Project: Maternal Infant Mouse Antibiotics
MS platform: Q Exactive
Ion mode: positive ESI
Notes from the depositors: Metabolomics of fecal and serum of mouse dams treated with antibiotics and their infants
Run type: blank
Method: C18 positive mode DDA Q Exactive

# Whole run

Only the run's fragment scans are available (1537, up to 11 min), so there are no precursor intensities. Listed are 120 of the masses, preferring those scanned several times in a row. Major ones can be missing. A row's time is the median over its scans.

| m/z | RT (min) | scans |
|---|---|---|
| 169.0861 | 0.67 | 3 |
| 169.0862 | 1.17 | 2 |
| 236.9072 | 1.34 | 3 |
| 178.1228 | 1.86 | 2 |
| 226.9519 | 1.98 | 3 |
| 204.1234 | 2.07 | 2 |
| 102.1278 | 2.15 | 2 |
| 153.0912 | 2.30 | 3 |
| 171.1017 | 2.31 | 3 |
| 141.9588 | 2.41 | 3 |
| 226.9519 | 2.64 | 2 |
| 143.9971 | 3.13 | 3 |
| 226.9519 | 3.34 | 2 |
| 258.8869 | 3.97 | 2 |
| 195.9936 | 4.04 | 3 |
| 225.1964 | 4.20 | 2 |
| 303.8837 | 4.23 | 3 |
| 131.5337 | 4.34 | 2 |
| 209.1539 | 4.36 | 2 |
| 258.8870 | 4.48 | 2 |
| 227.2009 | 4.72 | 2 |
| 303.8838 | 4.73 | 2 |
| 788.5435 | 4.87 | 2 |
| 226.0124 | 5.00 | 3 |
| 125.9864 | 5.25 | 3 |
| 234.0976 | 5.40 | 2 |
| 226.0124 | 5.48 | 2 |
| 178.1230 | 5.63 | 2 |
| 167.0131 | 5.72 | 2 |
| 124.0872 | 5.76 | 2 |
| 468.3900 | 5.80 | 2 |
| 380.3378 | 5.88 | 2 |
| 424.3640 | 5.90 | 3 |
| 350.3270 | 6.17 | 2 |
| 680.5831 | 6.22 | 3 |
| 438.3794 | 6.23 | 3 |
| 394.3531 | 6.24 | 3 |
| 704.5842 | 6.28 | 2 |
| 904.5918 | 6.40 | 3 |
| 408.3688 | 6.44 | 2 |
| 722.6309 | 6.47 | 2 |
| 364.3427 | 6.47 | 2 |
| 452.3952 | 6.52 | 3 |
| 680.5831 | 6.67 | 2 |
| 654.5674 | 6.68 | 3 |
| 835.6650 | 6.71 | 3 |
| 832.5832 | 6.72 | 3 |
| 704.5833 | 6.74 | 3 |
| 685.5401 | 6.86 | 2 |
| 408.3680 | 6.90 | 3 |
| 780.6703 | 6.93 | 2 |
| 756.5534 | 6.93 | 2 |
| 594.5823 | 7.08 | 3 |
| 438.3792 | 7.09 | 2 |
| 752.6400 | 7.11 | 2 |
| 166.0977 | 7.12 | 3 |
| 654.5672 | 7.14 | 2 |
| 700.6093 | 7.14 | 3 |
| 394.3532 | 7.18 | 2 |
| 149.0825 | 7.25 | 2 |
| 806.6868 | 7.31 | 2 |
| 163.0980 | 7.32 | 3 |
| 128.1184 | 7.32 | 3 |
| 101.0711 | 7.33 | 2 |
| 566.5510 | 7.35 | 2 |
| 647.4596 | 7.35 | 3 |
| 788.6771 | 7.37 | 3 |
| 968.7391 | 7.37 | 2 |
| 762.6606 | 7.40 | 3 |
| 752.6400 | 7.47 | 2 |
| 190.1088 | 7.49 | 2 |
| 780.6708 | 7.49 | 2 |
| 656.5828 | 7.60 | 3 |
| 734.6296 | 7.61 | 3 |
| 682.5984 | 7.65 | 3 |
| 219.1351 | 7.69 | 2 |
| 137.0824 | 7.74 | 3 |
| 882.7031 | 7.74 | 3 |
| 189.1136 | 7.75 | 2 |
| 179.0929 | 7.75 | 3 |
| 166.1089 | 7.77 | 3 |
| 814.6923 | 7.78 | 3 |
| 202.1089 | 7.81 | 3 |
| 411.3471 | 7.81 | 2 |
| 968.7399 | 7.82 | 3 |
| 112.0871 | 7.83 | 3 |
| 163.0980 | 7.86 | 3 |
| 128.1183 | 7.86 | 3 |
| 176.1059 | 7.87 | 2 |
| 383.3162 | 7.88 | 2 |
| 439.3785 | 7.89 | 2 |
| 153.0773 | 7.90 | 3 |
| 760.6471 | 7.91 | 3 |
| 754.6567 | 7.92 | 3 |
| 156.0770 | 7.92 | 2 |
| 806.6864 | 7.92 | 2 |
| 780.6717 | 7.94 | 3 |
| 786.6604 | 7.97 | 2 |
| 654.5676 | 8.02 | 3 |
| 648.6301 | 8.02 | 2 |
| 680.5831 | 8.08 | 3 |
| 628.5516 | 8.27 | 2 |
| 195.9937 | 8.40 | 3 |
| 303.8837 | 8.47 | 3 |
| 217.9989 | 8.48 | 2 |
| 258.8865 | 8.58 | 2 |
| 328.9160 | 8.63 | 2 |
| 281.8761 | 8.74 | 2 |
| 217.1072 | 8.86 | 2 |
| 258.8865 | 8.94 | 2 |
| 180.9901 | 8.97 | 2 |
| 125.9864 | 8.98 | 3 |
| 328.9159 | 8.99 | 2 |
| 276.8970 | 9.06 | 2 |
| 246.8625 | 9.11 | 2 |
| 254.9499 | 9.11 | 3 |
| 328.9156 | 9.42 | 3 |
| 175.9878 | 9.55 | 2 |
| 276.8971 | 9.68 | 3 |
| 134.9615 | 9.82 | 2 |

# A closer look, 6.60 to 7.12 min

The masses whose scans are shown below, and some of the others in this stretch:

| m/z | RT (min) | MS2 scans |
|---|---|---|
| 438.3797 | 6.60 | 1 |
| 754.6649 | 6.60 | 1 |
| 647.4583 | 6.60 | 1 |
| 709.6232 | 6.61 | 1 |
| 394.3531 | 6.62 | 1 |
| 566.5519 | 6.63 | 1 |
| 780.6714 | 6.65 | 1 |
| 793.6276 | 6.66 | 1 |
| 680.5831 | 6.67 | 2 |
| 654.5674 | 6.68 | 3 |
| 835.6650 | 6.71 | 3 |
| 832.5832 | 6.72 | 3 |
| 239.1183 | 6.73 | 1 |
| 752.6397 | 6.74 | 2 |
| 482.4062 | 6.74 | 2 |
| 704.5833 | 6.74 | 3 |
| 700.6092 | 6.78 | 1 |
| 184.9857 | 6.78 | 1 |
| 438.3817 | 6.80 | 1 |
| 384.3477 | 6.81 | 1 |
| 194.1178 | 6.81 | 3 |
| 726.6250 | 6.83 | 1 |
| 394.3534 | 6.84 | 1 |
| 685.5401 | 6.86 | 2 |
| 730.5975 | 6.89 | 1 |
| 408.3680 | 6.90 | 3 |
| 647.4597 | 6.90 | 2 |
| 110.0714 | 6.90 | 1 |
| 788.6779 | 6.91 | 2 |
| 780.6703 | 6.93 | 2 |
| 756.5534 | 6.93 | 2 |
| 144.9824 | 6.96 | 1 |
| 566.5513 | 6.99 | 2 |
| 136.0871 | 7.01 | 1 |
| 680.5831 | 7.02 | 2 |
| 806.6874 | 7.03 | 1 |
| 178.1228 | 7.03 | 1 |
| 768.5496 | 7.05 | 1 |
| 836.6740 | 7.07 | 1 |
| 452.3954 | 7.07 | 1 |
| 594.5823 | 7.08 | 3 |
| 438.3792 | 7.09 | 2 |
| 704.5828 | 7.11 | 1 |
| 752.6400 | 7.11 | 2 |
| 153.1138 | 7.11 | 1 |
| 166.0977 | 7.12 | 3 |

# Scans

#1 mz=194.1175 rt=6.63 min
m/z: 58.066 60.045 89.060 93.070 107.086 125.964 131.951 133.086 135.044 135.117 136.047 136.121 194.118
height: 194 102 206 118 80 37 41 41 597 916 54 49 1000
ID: Ion formula probably C11H16NO2+. (p = 0.80).
Peaks:
  m/z 194.118 precursor
  m/z 135.117 C10H15+ (CHNO2 lost)
  m/z 135.044 C8H7O2+ (C3H9N lost)
  m/z 107.086 C8H11+ (C3H5NO2 lost)
  m/z 93.070 C7H9+
  m/z 60.045 C2H6NO+
  m/z 58.066 C3H8N+

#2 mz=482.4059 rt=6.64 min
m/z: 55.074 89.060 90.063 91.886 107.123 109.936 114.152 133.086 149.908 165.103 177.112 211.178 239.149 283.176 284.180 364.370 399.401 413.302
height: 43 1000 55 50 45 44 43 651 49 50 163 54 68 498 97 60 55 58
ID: Ion C25H56NO7+, likely [M+NH4]+ of C25H52O7; structure open. (p = 0.86). Class: Organooxygen compounds.
Peaks:
  m/z 283.176 C12H27O7+
  m/z 239.149 C10H23O6+
Candidates for C25H52O7 [M+NH4]+, with the chance of each:
  CCCCCCCCCCCCCOCCOCCOCCOCCOCCOCCO, p=0.27
  CCCCCCCCCCCC(C)OCCOCCOCCOCCOCCOCCO (in silico), p=0.08
  other, p=0.65

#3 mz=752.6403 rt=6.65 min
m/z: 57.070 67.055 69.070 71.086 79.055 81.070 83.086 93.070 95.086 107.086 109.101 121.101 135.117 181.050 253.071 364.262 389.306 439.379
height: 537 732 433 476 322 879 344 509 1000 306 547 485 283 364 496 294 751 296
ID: Ion formula probably C45H86NO7+. (p = 0.67).
Peaks:
  m/z 439.379 C27H51O4+
  m/z 389.306 C25H41O3+
  m/z 364.262 C22H36O4+•
  m/z 253.071 C12H13O6+
  m/z 181.050 C9H9O4+
  m/z 135.117 C10H15+
  m/z 121.101 C9H13+
  m/z 109.101 C8H13+
  m/z 107.086 C8H11+
  m/z 95.086 C7H11+
  m/z 93.070 C7H9+
  m/z 83.086 C6H11+
  m/z 81.070 C6H9+
  m/z 79.055 C6H7+
  m/z 71.086 C5H11+
  m/z 69.070 C5H9+
  m/z 67.055 C5H7+
  m/z 57.070 C4H9+

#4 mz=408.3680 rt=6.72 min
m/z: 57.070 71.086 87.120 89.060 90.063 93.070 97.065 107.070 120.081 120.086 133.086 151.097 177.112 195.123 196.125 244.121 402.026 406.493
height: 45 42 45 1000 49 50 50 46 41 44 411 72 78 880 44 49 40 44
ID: Tentatively 2-[2-[2-(2-tetradecoxyethoxy)ethoxy]ethoxy]ethanol, CCCCCCCCCCCCCCOCCOCCOCCOCCO or a related isomer (C22H46O5, [M+NH4]+). (p = 0.62). Class: Organooxygen compounds.
Peaks:
  m/z 195.123 C8H19O5+
  m/z 151.097 C6H15O4+
  m/z 107.070 C4H11O3+
  m/z 97.065 C6H9O+
  m/z 93.070 C7H9+
  m/z 71.086 C5H11+
  m/z 57.070 C4H9+

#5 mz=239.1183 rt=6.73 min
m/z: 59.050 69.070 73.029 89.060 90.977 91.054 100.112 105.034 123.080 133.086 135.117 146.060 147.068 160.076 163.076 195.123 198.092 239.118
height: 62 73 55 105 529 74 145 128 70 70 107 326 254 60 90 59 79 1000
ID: Ion formula probably C15H15N2O+. This spectrum alone may not be enough to confirm it. (p = 0.84).
Peaks:
  m/z 239.118 precursor
  m/z 198.092 C13H12NO+ (C2H3N lost)
  m/z 160.076 C10H10NO+ (C5H5N lost)
  m/z 147.068 C9H9NO+•
  m/z 146.060 C9H8NO+ (C6H7N lost)
  m/z 123.080 C8H11O+
  m/z 105.034 C7H5O+
  m/z 91.054 C7H7+
  m/z 69.070 C5H9+
  m/z 59.050 C3H7O+

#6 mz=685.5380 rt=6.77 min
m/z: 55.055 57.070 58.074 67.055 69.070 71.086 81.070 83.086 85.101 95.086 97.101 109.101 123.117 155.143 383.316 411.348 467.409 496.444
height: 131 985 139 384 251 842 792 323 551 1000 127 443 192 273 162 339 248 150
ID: Ion C41H74NaO6+, likely [M+Na]+ of C41H74O6; structure open. (p = 0.80). Class: Glycerolipids.
Peaks:
  m/z 411.348 C25H47O4+
  m/z 383.316 C23H43O4+
  m/z 155.143 C10H19O+
  m/z 123.117 C9H15+
  m/z 109.101 C8H13+
  m/z 97.101 C7H13+
  m/z 95.086 C7H11+
  m/z 85.101 C6H13+
  m/z 83.086 C6H11+
  m/z 81.070 C6H9+
  m/z 71.086 C5H11+
  m/z 69.070 C5H9+
  m/z 67.055 C5H7+
  m/z 57.070 C4H9+
  m/z 55.055 C4H7+

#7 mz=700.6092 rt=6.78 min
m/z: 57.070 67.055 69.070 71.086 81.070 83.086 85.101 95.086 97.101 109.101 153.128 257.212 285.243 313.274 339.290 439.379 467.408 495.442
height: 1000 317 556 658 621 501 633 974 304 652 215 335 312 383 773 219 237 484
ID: Ion formula probably C41H82NO7+. (p = 0.72).
Peaks:
  m/z 495.442 C31H59O4+
  m/z 439.379 C27H51O4+
  m/z 339.290 C21H39O3+
  m/z 313.274 C19H37O3+
  m/z 285.243 C17H33O3+
  m/z 257.212 C15H29O3+
  m/z 153.128 C10H17O+
  m/z 109.101 C8H13+
  m/z 97.101 C7H13+
  m/z 95.086 C7H11+
  m/z 85.101 C6H13+
  m/z 83.086 C6H11+
  m/z 81.070 C6H9+
  m/z 71.086 C5H11+
  m/z 69.070 C5H9+
  m/z 67.055 C5H7+
  m/z 57.070 C4H9+

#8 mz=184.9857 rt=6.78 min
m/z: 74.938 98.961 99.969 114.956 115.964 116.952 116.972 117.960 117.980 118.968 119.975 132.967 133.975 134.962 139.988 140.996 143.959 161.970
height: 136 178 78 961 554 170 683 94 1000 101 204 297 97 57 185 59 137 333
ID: Likely inorganic or metal-containing ion. (p = 0.80)

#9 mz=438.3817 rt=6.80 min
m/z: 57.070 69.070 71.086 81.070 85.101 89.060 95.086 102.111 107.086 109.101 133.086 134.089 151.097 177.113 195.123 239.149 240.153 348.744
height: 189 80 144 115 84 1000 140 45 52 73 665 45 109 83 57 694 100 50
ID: Ion C23H52NO6+, likely [M+NH4]+ of C23H48O6; structure open. (p = 0.87). Class: Organooxygen compounds.
Peaks:
  m/z 239.149 C10H23O6+
  m/z 195.123 C8H19O5+
  m/z 151.097 C6H15O4+
  m/z 109.101 C8H13+
  m/z 107.086 C8H11+
  m/z 95.086 C7H11+
  m/z 85.101 C6H13+
  m/z 81.070 C6H9+
  m/z 71.086 C5H11+
  m/z 69.070 C5H9+
  m/z 57.070 C4H9+
Candidates for C23H48O6 [M+NH4]+, with the chance of each:
  2-[2-[2-[2-(2-tridecoxyethoxy)ethoxy]ethoxy]ethoxy]ethanol, CCCCCCCCCCCCCOCCOCCOCCOCCOCCO, p=0.13
  CCCCCCCCCCCC(C)OCCOCCOCCOCCOCCO (in silico), p=0.08
  CCCCCCCC(CCCCC)OCCOCCOCCOCCOCCO, p=0.03
  other, p=0.76

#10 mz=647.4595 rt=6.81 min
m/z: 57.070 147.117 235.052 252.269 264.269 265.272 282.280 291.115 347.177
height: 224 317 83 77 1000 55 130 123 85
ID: Ion formula C42H64O3P+; adduct and structure open. A better scan would help confirm this. Much of the strong signal is not assigned to this ion.

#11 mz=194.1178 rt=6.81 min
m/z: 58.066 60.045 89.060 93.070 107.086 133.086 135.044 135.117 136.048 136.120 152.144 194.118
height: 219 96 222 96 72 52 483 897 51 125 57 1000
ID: Ion formula probably C11H16NO2+. (p = 0.80).
Peaks:
  m/z 194.118 precursor
  m/z 135.117 C10H15+ (CHNO2 lost)
  m/z 135.044 C8H7O2+ (C3H9N lost)
  m/z 107.086 C8H11+ (C3H5NO2 lost)
  m/z 93.070 C7H9+
  m/z 60.045 C2H6NO+
  m/z 58.066 C3H8N+

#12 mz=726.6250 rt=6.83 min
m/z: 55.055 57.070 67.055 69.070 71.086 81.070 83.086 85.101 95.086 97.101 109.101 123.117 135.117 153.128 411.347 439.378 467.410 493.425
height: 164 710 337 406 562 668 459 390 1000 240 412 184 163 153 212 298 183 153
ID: Ion formula probably C43H84NO7+. This ion alone may not settle the call. (p = 0.66).
Peaks:
  m/z 493.425 C31H57O4+
  m/z 467.410 C29H55O4+
  m/z 439.378 C27H51O4+
  m/z 411.347 C25H47O4+
  m/z 153.128 C10H17O+
  m/z 135.117 C10H15+
  m/z 123.117 C9H15+
  m/z 109.101 C8H13+
  m/z 97.101 C7H13+
  m/z 95.086 C7H11+
  m/z 85.101 C6H13+
  m/z 83.086 C6H11+
  m/z 81.070 C6H9+
  m/z 71.086 C5H11+
  m/z 69.070 C5H9+
  m/z 67.055 C5H7+
  m/z 57.070 C4H9+
  m/z 55.055 C4H7+

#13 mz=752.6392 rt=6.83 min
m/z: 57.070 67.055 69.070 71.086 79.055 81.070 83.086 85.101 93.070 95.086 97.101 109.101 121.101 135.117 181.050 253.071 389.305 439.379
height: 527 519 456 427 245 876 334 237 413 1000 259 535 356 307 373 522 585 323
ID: Ion formula probably C45H86NO7+.
Peaks:
  m/z 439.379 C27H51O4+
  m/z 389.305 C25H41O3+
  m/z 253.071 C12H13O6+
  m/z 181.050 C9H9O4+
  m/z 135.117 C10H15+
  m/z 121.101 C9H13+
  m/z 109.101 C8H13+
  m/z 97.101 C7H13+
  m/z 95.086 C7H11+
  m/z 93.070 C7H9+
  m/z 85.101 C6H13+
  m/z 83.086 C6H11+
  m/z 81.070 C6H9+
  m/z 79.055 C6H7+
  m/z 71.086 C5H11+
  m/z 69.070 C5H9+
  m/z 67.055 C5H7+
  m/z 57.070 C4H9+

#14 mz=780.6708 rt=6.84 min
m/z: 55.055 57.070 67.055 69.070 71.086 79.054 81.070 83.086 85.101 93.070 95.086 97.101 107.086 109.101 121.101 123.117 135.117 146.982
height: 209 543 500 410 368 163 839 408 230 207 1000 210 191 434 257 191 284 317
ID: Ion C47H90NO7+, likely [M+NH4]+ of C47H86O7; structure open. (p = 0.76).
Peaks:
  m/z 135.117 C10H15+
  m/z 123.117 C9H15+
  m/z 121.101 C9H13+
  m/z 109.101 C8H13+
  m/z 107.086 C8H11+
  m/z 97.101 C7H13+
  m/z 95.086 C7H11+
  m/z 93.070 C7H9+
  m/z 85.101 C6H13+
  m/z 83.086 C6H11+
  m/z 81.070 C6H9+
  m/z 79.054 C6H7+
  m/z 71.086 C5H11+
  m/z 69.070 C5H9+
  m/z 67.055 C5H7+
  m/z 57.070 C4H9+
  m/z 55.055 C4H7+

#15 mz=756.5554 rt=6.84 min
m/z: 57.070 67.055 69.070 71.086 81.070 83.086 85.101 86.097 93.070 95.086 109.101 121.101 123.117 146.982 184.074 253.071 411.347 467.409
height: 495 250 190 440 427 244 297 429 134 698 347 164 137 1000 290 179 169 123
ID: Ion formula C42H79NO8P+; adduct and structure open. (p = 0.94). Class: Glycerophospholipids. A better scan would help confirm this.
Peaks:
  m/z 467.409 C29H55O4+
  m/z 411.347 C25H47O4+
  m/z 184.074 C5H15NO4P+
  m/z 123.117 C9H15+
  m/z 121.101 C9H13+
  m/z 109.101 C8H13+
  m/z 95.086 C7H11+
  m/z 93.070 C7H9+
  m/z 86.097 C5H12N+
  m/z 85.101 C6H13+
  m/z 83.086 C6H11+
  m/z 81.070 C6H9+
  m/z 71.086 C5H11+
  m/z 69.070 C5H9+
  m/z 67.055 C5H7+
  m/z 57.070 C4H9+

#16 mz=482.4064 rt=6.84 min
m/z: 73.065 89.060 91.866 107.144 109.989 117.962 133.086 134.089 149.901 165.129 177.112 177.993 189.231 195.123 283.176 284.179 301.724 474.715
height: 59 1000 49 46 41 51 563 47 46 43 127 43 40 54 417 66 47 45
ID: Ion C25H56NO7+, likely [M+NH4]+ of C25H52O7; structure open. (p = 0.86). Class: Organooxygen compounds.
Peaks:
  m/z 283.176 C12H27O7+
  m/z 195.123 C8H19O5+
  m/z 165.129 C11H17O+
  m/z 73.065 C4H9O+
Candidates for C25H52O7 [M+NH4]+, with the chance of each:
  CCCCCCCCCCCCCOCCOCCOCCOCCOCCOCCO, p=0.27
  CCCCCCCCCCCC(C)OCCOCCOCCOCCOCCOCCO (in silico), p=0.08
  other, p=0.65

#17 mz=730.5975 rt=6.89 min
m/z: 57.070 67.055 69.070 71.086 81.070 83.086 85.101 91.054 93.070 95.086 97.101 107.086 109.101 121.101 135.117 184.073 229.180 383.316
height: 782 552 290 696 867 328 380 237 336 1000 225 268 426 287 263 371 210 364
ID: Candidate ion formulas, none certain: C45H80NO6+, score 0.58. The first would be C45H76O6 as [M+NH4]+. Assuming C45H80NO6+: fragments: 383.316 C23H43O4+, 229.180 C13H25O3+, 135.117 C10H15+, 121.101 C9H13+, 109.101 C8H13+, 107.086 C8H11+, 97.101 C7H13+, 95.086 C7H11+, 93.070 C7H9+, 91.054 C7H7+, 85.101 C6H13+, 83.086 C6H11+, 81.070 C6H9+, 71.086 C5H11+, 69.070 C5H9+, 67.055 C5H7+, 57.070 C4H9+.

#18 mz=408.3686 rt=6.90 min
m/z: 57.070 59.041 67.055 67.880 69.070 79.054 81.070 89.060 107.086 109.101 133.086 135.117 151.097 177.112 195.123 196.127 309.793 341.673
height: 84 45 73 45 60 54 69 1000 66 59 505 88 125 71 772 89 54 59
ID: Tentatively 2-[2-[2-(2-tetradecoxyethoxy)ethoxy]ethoxy]ethanol, CCCCCCCCCCCCCCOCCOCCOCCOCCO or a related isomer (C22H46O5, [M+NH4]+). (p = 0.62). Class: Organooxygen compounds.
Peaks:
  m/z 195.123 C8H19O5+
  m/z 151.097 C6H15O4+
  m/z 135.117 C10H15+
  m/z 109.101 C8H13+
  m/z 107.086 C8H11+
  m/z 81.070 C6H9+
  m/z 79.054 C6H7+
  m/z 69.070 C5H9+
  m/z 67.055 C5H7+
  m/z 57.070 C4H9+

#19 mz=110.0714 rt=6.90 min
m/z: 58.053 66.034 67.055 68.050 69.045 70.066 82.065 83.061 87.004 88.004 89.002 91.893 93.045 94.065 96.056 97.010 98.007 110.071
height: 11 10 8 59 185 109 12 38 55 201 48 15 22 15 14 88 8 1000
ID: Ion formula C5H8N3+; adduct and structure open. (p = 1.00).
Peaks:
  m/z 110.071 precursor
  m/z 96.056 C4H6N3+ (CH2 lost)
  m/z 93.045 C5H5N2+ (NH3 lost)
  m/z 83.061 C4H7N2+ (HCN lost)
  m/z 70.066 C4H8N+ (CN2 lost)
  m/z 69.045 C3H5N2+ (C2H3N lost)
  m/z 68.050 C4H6N+ (CH2N2 lost)
  m/z 66.034 C4H4N+ (CH4N2 lost)

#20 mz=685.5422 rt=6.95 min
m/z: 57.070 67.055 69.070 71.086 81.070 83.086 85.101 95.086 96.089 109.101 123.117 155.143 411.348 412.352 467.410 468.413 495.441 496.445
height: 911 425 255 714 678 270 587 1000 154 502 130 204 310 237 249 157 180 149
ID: Ion C41H74NaO6+, likely [M+Na]+ of C41H74O6; structure open. (p = 0.80). Class: Glycerolipids.
Peaks:
  m/z 495.441 C31H59O4+
  m/z 467.410 C29H55O4+
  m/z 411.348 C25H47O4+
  m/z 155.143 C10H19O+
  m/z 123.117 C9H15+
  m/z 109.101 C8H13+
  m/z 95.086 C7H11+
  m/z 85.101 C6H13+
  m/z 83.086 C6H11+
  m/z 81.070 C6H9+
  m/z 71.086 C5H11+
  m/z 69.070 C5H9+
  m/z 67.055 C5H7+
  m/z 57.070 C4H9+

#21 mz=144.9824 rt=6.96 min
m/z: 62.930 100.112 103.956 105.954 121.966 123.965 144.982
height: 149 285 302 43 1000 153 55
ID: Likely inorganic or metal-containing ion. (p = 0.80)

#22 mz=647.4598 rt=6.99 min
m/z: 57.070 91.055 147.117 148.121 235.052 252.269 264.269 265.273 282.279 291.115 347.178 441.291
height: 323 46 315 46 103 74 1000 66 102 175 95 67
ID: Ion formula C42H64O3P+; adduct and structure open. A better scan would help confirm this. Much of the strong signal is not assigned to this ion.

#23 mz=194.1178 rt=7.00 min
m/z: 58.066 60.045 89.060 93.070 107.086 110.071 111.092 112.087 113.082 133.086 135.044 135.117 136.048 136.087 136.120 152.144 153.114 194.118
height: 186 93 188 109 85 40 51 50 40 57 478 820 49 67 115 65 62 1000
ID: Ion formula probably C11H16NO2+. A better scan would help confirm this. (p = 0.78).
Peaks:
  m/z 194.118 precursor
  m/z 135.117 C10H15+ (CHNO2 lost)
  m/z 135.044 C8H7O2+ (C3H9N lost)
  m/z 107.086 C8H11+ (C3H5NO2 lost)
  m/z 93.070 C7H9+
  m/z 60.045 C2H6NO+
  m/z 58.066 C3H8N+
Candidates, with the chance of each:
  (3-carboxyphenyl)methyl-trimethylazanium, C[N+](C)(C)Cc1cccc(C(=O)O)c1 as [M]+, p=0.24
  (4-carboxyphenyl)methyl-trimethylazanium, C[N+](C)(C)Cc1ccc(C(=O)O)cc1 as [M]+, p=0.13
  1,3-Benzodioxolylbutanamine, CCC(N)Cc1ccc2c(c1)OCO2 as [M+H]+, p=0.05
  other, p=0.58

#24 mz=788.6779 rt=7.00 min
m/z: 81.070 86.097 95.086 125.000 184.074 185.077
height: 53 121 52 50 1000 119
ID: Low-mass fragments fit 95.086 C7H11+, 86.097 C5H12N+, 81.070 C6H9+.

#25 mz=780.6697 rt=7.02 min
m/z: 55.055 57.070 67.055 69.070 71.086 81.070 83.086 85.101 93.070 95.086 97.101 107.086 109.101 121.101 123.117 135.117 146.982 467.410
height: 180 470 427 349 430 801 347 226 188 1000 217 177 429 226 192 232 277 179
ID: Ion C47H90NO7+, likely [M+NH4]+ of C47H86O7; structure open. (p = 0.76).
Peaks:
  m/z 467.410 C29H55O4+
  m/z 135.117 C10H15+
  m/z 123.117 C9H15+
  m/z 121.101 C9H13+
  m/z 109.101 C8H13+
  m/z 107.086 C8H11+
  m/z 97.101 C7H13+
  m/z 95.086 C7H11+
  m/z 93.070 C7H9+
  m/z 85.101 C6H13+
  m/z 83.086 C6H11+
  m/z 81.070 C6H9+
  m/z 71.086 C5H11+
  m/z 69.070 C5H9+
  m/z 67.055 C5H7+
  m/z 57.070 C4H9+
  m/z 55.055 C4H7+

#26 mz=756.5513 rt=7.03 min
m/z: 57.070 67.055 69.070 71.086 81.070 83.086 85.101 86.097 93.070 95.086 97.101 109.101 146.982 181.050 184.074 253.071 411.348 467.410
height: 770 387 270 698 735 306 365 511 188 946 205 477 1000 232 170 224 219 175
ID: Tentatively the lipid PE 35:0 (C40H80NO8P, [M+Na]+). (p = 0.58).
Peaks:
  m/z 467.410 C29H55O4+
  m/z 411.348 C25H47O4+
  m/z 181.050 C9H9O4+
  m/z 146.982 C2H5NaO4P+
  m/z 109.101 C8H13+
  m/z 97.101 C7H13+
  m/z 95.086 C7H11+
  m/z 93.070 C7H9+
  m/z 86.097 C5H12N+
  m/z 85.101 C6H13+
  m/z 83.086 C6H11+
  m/z 81.070 C6H9+
  m/z 71.086 C5H11+
  m/z 69.070 C5H9+
  m/z 67.055 C5H7+
  m/z 57.070 C4H9+

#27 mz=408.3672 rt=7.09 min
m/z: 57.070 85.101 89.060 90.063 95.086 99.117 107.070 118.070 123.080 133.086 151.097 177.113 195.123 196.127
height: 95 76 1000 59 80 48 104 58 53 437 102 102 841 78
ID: Tentatively 2-[2-[2-(2-tetradecoxyethoxy)ethoxy]ethoxy]ethanol, CCCCCCCCCCCCCCOCCOCCOCCOCCO or a related isomer (C22H46O5, [M+NH4]+). (p = 0.63). Class: Organooxygen compounds.
Peaks:
  m/z 195.123 C8H19O5+
  m/z 151.097 C6H15O4+
  m/z 123.080 C8H11O+
  m/z 107.070 C4H11O3+
  m/z 99.117 C7H15+
  m/z 95.086 C7H11+
  m/z 85.101 C6H13+
  m/z 57.070 C4H9+

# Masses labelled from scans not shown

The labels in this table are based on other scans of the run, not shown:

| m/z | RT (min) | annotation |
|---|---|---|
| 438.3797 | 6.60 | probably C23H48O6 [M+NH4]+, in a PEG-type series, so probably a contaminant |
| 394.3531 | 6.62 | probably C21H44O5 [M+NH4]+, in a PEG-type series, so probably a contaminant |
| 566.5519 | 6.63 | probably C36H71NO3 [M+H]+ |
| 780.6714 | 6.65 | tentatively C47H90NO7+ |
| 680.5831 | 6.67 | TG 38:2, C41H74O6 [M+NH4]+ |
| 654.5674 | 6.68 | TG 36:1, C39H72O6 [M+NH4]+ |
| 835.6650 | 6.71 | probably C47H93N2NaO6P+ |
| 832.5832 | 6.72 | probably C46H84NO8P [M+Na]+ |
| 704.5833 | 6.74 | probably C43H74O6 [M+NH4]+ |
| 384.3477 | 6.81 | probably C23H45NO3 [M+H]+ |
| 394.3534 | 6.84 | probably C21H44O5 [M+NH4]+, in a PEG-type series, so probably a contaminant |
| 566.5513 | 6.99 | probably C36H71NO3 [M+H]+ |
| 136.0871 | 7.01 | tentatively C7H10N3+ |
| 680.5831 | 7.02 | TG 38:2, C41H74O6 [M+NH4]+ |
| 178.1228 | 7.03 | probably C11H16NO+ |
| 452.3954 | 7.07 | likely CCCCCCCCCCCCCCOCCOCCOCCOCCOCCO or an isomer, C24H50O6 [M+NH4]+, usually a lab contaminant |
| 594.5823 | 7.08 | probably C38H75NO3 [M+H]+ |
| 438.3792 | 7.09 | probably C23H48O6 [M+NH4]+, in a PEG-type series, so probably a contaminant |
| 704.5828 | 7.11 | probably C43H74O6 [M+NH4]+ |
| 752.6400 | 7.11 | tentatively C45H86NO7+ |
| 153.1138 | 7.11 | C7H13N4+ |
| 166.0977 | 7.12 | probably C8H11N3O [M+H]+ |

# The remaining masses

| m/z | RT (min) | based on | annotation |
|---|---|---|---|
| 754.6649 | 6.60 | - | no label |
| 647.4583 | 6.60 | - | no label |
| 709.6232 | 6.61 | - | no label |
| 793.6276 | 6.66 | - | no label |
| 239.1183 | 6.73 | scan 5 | tentatively C15H15N2O+ |
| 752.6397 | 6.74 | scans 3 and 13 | tentatively C45H86NO7+ |
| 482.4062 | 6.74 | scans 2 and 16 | probably C25H52O7 [M+NH4]+, in a PEG-type series, so probably a contaminant |
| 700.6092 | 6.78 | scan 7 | tentatively C41H82NO7+ |
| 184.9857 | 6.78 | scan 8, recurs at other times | probably an inorganic or metal-containing ion (perhaps background, or a peak's tail) |
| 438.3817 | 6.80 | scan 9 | probably C23H48O6 [M+NH4]+, in a PEG-type series, so probably a contaminant |
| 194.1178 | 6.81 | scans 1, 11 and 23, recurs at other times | tentatively C11H16NO2+ (perhaps background, or a peak's tail) |
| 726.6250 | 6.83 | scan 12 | tentatively C43H84NO7+ |
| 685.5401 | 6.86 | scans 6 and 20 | probably C41H74O6 [M+Na]+ |
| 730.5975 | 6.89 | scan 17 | no label |
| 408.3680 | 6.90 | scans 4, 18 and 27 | tentatively 2-[2-[2-(2-tetradecoxyethoxy)ethoxy]ethoxy]ethanol or an isomer, C22H46O5 [M+NH4]+, usually a lab contaminant |
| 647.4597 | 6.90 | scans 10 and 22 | probably C42H64O3P+ (the spectrum may be mixed) |
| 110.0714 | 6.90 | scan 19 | C5H8N3+ |
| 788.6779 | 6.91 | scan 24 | no label |
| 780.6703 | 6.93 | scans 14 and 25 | probably C47H86O7 [M+NH4]+ |
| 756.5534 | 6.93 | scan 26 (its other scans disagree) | tentatively PE 35:0, C40H80NO8P [M+Na]+ |
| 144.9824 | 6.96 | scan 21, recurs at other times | probably an inorganic or metal-containing ion (perhaps background, or a peak's tail) |
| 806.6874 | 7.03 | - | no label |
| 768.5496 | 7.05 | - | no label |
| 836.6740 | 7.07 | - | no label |